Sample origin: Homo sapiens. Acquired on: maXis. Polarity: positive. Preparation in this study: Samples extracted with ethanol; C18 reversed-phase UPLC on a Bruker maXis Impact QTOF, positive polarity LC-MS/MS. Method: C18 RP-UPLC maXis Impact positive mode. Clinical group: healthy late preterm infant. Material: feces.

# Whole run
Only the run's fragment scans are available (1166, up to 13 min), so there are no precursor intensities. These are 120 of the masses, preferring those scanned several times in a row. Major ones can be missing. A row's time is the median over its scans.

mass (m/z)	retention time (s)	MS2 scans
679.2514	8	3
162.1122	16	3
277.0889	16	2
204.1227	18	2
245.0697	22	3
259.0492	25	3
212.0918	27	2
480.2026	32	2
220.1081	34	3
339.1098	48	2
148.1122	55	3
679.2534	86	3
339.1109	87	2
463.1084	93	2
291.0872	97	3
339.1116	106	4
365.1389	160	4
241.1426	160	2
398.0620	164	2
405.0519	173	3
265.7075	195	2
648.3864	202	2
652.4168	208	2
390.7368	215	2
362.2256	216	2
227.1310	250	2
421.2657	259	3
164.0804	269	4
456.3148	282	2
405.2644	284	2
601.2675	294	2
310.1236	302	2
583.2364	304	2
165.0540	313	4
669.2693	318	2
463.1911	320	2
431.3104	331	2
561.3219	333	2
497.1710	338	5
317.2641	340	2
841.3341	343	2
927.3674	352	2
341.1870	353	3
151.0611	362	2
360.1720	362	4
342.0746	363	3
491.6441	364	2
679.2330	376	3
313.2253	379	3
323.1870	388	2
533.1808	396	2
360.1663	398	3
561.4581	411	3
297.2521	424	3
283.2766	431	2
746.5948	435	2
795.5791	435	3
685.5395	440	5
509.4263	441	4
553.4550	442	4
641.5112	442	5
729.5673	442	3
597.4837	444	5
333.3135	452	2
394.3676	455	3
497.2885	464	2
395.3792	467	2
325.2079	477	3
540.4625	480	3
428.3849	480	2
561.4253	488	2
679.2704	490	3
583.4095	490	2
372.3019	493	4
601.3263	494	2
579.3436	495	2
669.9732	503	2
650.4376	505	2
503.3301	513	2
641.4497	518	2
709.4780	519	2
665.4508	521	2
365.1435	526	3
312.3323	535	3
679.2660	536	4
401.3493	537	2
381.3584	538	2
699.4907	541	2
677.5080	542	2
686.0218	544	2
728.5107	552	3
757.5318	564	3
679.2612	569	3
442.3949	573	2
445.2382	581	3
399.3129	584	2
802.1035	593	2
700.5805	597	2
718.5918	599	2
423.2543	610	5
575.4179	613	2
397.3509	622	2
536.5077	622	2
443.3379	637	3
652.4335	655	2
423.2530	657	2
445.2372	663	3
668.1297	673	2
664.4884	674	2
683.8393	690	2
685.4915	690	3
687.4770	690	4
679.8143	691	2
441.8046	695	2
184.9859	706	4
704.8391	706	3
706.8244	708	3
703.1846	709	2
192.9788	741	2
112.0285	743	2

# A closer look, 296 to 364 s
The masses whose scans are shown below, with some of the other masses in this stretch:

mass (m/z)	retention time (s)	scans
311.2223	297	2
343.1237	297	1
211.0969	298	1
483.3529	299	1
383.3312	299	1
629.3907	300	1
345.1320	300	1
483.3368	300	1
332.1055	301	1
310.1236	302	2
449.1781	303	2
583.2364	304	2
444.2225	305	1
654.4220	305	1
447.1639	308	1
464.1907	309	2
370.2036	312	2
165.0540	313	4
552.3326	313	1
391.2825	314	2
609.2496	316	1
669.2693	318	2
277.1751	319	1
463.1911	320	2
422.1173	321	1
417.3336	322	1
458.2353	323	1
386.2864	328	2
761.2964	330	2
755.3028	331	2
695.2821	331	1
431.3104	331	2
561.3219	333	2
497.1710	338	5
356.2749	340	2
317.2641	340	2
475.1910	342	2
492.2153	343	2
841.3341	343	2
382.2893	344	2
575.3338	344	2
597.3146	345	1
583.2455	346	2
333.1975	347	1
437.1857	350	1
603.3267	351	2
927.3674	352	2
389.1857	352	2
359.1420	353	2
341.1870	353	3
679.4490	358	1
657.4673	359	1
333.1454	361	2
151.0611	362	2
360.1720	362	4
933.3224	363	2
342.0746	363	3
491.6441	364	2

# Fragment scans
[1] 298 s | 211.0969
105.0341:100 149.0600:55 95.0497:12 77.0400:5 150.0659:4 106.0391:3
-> [M+H]+ of C11H14O4, probably 2-(2-Hydroxyethoxy)ethyl benzoate, O=C(OCCOCCO)c1ccccc1.
Peaks: 77.0400: C6H5+ phenyl; 95.0497: C6H7O+; 105.0341: C7H5O+ benzoyl; 149.0600: C9H9O2+ (*CCOC(=O)c1ccccc1)
Ranked candidates for C11H14O4 [M+H]+: 2-(2-Hydroxyethoxy)ethyl benzoate, O=C(OCCOCCO)c1ccccc1 75%; other 25%

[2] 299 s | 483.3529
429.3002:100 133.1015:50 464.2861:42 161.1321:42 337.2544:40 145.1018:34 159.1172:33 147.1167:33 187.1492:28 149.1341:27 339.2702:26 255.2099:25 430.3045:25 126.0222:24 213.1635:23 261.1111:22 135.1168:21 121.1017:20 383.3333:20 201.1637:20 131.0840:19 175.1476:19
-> Small ions: 149.1341 C11H17+.

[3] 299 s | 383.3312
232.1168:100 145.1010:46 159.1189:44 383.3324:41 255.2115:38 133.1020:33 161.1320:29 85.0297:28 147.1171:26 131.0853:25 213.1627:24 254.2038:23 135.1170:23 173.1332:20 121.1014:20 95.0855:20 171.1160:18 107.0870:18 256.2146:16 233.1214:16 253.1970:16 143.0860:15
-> The ion is C27H43O+. This scan alone may not settle the call.
Peaks: 95.0855: C7H11+; 107.0870: C8H11+; 121.1014: C9H13+; 131.0853: C10H11+; 133.1020: C10H13+; 135.1170: C10H15+; 143.0860: C11H11+; 145.1010: C11H13+; 147.1171: C11H15+; 159.1189: C12H15+; 161.1320: C12H17+; 171.1160: C13H15+; 173.1332: C13H17+; 213.1627: C16H21+; 253.1970: C19H25+; 255.2115: C19H27+; 383.3324: precursor

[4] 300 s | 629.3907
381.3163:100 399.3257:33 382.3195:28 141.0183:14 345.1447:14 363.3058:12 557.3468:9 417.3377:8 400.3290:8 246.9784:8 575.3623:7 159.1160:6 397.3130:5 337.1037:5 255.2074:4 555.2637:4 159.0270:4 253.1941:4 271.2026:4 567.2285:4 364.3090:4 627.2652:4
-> The ion is C33H57O11+. This scan alone may not settle the call. Some main peaks are unassigned, so the spectrum may be mixed.

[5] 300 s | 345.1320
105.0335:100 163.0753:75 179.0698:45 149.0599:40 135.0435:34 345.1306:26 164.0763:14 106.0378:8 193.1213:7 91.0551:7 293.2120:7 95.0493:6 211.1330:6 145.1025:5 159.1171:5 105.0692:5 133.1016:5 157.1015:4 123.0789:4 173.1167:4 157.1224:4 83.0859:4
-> Ranked ion formulas (unconfirmed): C14H21N2O8+ 0.39; C17H22NaO6+ 0.13.

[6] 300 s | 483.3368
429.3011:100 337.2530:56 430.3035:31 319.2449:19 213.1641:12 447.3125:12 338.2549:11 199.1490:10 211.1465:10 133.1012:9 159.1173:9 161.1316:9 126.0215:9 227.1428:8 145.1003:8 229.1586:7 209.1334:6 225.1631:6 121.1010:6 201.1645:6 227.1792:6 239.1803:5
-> Ion C27H47O7+, likely [M+H]+ of C27H46O7; structure open. Class: Steroids and steroid derivatives.
Peaks: 121.1010: C9H13+; 133.1012: C10H13+; 145.1003: C11H13+; 159.1173: C12H15+; 161.1316: C12H17+; 199.1490: C15H19+; 201.1645: C15H21+; 209.1334: C16H17+; 211.1465: C16H19+; 213.1641: C16H21+; 225.1631: C17H21+; 227.1428: C16H19O+; 227.1792: C17H23+; 229.1586: C16H21O+; 239.1803: C18H23+; 319.2449: C24H31+; 337.2530: C24H33O+; 429.3011: C27H41O4+ (loss of 3 H2O); 447.3125: C27H43O5+ (loss of 2 H2O)
Ranked candidates for C27H46O7 [M+H]+: CC(CCC(=O)OCC(O)CO)C1CCC2C3C(O)CC4CC(O)CCC4(C)C3CC(O)C12C (in silico) 15%; CC(CCC(=O)OC(CO)CO)C1CCC2C3C(O)CC4CC(O)CCC4(C)C3CC(O)C12C (in silico) 5%; other 80%

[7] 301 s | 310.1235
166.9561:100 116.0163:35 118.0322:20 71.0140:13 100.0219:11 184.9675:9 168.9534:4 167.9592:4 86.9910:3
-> Ion formula probably C12H25NO4PS+.
Peaks: 100.0219: C4H6NS+; 116.0163: C4H6NOS+; 118.0322: C4H8NOS+; 166.9561: C3H4O4PS+
Ranked candidates for C12H24NO4PS [M+H]+: CCCCOP(=O)(OCCCC)SC=CC(=O)NC (in silico) 13%; other 87%

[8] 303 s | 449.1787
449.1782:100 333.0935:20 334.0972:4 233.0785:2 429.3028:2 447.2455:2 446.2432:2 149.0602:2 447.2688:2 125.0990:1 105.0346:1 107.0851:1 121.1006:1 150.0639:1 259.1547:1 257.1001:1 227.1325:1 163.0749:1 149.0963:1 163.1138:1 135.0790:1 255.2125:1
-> Ion formula probably C21H30NaO9+. This scan alone may not settle the call.
Peaks: 105.0346: C7H5O+; 135.0790: C7H12NaO+; 149.0602: C9H9O2+; 149.0963: C10H13O+; 163.1138: C11H15O+; 233.0785: C11H14NaO4+; 333.0935: C15H18NaO7+; 449.1782: precursor

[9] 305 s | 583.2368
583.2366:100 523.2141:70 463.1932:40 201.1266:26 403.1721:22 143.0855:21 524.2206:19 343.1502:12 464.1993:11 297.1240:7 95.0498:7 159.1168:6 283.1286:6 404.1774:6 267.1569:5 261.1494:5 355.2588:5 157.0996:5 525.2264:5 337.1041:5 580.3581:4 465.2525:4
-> Ion formula probably C26H40NaO13+.
Peaks: 95.0498: C6H7O+; 267.1569: C13H24NaO4+; 283.1286: C16H20NaO3+; 343.1502: C18H24NaO5+; 355.2588: C22H36NaO2+; 403.1721: C20H28NaO7+; 523.2141: C24H36NaO11+ (loss of C2H4O2); 583.2366: precursor

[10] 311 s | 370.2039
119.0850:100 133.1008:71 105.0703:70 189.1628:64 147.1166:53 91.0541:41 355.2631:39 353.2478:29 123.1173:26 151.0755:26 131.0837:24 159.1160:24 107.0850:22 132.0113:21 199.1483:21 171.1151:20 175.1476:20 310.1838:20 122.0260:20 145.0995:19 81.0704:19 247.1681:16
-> Ion C19H32NO4S+, likely [M+H]+ of C19H31NO4S; structure open. This scan alone may not settle the call.
Peaks: 81.0704: C6H9+; 91.0541: C7H7+; 105.0703: C8H9+; 107.0850: C8H11+; 119.0850: C9H11+; 123.1173: C9H15+; 132.0113: C4H6NO2S+; 133.1008: C10H13+; 147.1166: C11H15+; 151.0755: C9H11O2+; 159.1160: C12H15+; 175.1476: C13H19+; 189.1628: C14H21+; 199.1483: C15H19+; 247.1681: C16H23O2+; 310.1838: C17H28NO2S+ (loss of C2H4O2)

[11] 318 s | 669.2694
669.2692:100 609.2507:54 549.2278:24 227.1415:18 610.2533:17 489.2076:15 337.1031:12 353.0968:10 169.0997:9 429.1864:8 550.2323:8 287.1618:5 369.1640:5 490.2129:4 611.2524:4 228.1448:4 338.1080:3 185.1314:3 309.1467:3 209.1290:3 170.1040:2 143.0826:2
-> Ion formula probably C30H46NaO15+. This scan alone may not settle the call.
Peaks: 287.1618: C16H24NaO3+; 429.1864: C22H30NaO7+; 489.2076: C24H34NaO9+; 549.2278: C26H38NaO11+; 609.2507: C28H42NaO13+ (loss of C2H4O2); 669.2692: precursor

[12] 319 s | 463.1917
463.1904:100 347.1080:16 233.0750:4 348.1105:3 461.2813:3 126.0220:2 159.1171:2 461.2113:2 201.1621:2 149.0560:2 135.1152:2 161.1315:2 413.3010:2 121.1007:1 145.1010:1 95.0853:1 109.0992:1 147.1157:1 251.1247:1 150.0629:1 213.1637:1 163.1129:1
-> Ion formula probably C22H32NaO9+. This scan alone may not settle the call.
Peaks: 149.0560: C7H10NaO2+; 159.1171: C12H15+; 163.1129: C11H15O+; 251.1247: C12H20NaO4+; 347.1080: C16H20NaO7+; 463.1904: precursor

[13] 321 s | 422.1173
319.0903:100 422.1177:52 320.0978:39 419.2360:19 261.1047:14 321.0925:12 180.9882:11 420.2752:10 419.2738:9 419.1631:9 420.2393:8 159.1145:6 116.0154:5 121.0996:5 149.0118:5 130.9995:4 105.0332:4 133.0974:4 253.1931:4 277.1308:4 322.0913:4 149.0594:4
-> Ranked ion formulas (unconfirmed): C18H20N3O9+ 0.12.

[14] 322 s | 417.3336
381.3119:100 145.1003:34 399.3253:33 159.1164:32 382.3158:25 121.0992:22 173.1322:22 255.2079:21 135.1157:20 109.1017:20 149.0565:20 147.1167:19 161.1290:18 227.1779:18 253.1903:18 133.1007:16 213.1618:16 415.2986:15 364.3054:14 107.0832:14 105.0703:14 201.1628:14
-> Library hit: 5beta-Bufol; C27H48O5; [M+H-2H2O]+; CC(CCCC(C)(O)CO)C1CCC2C3C(O)CC4CC(O)CCC4(C)C3CC(O)C12C. A positional isomer or stereoisomer could give the same spectrum.
Peaks: 105.0703: C8H9+; 109.1017: C8H13+; 133.1007: C10H13+; 135.1157: C10H15+; 145.1003: C11H13+; 147.1167: C11H15+; 159.1164: C12H15+; 173.1322: C13H17+; 201.1628: C15H21+; 227.1779: C17H23+; 399.3253: C27H43O2+ (loss of H2O)

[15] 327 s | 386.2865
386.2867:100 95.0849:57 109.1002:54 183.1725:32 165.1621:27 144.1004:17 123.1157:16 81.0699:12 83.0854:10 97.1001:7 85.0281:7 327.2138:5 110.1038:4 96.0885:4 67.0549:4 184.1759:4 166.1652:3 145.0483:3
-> Small ions: 97.1001 C7H13+, 83.0854 C6H11+.

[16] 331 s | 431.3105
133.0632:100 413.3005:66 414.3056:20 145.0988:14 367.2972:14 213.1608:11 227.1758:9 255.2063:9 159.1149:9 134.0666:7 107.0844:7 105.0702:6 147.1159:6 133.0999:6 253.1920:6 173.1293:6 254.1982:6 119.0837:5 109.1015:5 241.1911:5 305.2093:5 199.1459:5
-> Mass differences fit H2O to 413.3005.

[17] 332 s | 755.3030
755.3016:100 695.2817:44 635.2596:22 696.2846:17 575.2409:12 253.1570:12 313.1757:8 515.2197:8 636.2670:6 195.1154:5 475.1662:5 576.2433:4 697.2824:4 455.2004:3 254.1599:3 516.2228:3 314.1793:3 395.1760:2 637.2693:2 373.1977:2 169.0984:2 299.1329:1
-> Mass differences fit C2H4O2 to 695.2817, C6H12O6 to 575.2409.

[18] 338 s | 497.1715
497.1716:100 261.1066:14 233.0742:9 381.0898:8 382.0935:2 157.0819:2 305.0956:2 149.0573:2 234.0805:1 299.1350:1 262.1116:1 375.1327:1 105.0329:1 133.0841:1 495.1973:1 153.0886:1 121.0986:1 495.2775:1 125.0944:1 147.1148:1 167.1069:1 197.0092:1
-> Ion formula probably C23H29O12+. The call may need more than this one scan.

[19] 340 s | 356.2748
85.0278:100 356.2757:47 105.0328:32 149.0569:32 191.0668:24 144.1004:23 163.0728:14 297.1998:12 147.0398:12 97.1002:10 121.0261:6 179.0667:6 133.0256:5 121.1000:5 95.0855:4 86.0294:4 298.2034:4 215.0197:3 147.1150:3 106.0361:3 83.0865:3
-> Mass differences fit C3H9N to 297.1998. Small ions: 97.1002 C7H13+.

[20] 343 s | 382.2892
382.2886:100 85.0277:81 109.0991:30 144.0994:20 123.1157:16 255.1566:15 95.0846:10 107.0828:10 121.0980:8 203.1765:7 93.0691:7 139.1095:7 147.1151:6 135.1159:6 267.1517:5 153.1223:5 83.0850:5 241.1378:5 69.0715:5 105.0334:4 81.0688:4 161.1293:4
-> Small ions: 83.0850 C6H11+, 69.0715 C5H9+.

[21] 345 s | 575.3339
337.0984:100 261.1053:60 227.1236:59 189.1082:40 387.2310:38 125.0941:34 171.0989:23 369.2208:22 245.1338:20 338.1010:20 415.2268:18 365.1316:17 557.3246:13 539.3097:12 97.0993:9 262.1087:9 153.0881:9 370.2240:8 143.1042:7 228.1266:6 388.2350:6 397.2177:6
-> Mass differences fit H2O to 557.3246, 2 H2O to 539.3097.

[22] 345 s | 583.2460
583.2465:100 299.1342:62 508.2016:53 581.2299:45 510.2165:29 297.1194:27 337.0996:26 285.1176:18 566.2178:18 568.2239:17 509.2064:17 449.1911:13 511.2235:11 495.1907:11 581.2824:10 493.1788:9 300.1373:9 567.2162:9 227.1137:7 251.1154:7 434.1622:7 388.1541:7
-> Mass differences fit NH3 to 566.2178. Ranked ion formulas (unconfirmed): C34H35N2O7+ 0.18; C26H39N4O9S+ 0.15.

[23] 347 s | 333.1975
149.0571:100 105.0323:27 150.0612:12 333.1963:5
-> Ion formula probably C18H28NaO4+. The selected precursor is its M+2 isotope peak.

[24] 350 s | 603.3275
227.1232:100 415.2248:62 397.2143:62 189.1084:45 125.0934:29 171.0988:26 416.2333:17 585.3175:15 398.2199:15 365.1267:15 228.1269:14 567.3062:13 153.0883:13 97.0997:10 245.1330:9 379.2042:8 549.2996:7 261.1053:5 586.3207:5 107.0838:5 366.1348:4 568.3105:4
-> Mass differences fit H2O to 585.3175, 2 H2O to 567.3062. Small ions: 97.0997 C7H13+.

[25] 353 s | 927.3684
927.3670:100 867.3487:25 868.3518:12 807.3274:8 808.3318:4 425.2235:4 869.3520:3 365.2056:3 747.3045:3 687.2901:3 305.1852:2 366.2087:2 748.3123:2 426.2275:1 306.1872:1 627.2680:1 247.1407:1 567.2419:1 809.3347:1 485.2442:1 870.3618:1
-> Mass differences fit C2H4O2 to 867.3487, C6H12O6 to 747.3045.

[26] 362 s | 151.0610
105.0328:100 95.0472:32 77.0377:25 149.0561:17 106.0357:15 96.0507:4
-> Ion C6H7N4O+, likely [M+H]+ of C6H6N4O; structure open. This scan alone may not settle the call.

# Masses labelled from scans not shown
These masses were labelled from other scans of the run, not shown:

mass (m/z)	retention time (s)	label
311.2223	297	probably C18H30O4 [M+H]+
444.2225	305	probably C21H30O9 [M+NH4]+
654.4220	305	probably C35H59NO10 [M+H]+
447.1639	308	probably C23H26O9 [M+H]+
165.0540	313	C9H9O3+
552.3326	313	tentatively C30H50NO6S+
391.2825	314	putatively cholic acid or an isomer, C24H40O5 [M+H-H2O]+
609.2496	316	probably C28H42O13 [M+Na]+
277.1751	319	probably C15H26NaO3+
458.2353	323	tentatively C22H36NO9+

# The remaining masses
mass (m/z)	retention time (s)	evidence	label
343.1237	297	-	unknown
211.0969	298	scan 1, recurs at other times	likely 2-(2-Hydroxyethoxy)ethyl benzoate, C11H14O4 [M+H]+, usually a lab contaminant (perhaps background, or a peak's tail)
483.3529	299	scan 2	unknown
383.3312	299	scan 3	probably C27H43O+
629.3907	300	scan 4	probably C33H57O11+ (the spectrum may be mixed)
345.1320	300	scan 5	unknown
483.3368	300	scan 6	probably C27H46O7 [M+H]+
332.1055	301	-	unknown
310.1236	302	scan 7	tentatively C12H25NO4PS+
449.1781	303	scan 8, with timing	probably [M+Na]+ of the molecule that gives 444.2225 (C21H30O9)
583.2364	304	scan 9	tentatively C26H40NaO13+
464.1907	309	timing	probably [M+NH4]+ of the molecule that gives 447.1639 (C23H26O9)
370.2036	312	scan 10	probably C19H31NO4S [M+H]+
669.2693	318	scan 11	tentatively C30H46NaO15+
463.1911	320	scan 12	tentatively C22H32NaO9+
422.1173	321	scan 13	unknown
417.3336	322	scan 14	putatively 5beta-Bufol, C27H48O5 [M+H-2H2O]+
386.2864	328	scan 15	unknown
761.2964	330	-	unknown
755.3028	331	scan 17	unknown
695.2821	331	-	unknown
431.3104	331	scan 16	unknown
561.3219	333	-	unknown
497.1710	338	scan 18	tentatively C23H29O12+
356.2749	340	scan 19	unknown
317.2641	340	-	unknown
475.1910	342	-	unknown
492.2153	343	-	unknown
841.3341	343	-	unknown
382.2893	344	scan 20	unknown
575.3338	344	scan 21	unknown
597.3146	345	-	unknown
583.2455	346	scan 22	unknown
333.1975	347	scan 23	perhaps an isotope peak of C18H28NaO4+
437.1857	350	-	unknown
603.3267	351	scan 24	unknown
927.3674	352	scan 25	unknown
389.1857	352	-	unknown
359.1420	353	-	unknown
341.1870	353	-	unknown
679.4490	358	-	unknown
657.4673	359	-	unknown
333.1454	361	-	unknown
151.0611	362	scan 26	probably C6H6N4O [M+H]+
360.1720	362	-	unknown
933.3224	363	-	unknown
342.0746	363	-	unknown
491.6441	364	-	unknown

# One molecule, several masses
- At 305 s, 2 masses probably come from one molecule, C21H30O9: 444.2225 [M+NH4]+ and 449.1781 [M+Na]+.
- At 308 s, 2 masses probably come from one molecule, C23H26O9: 447.1639 [M+H]+ and 464.1907 [M+NH4]+.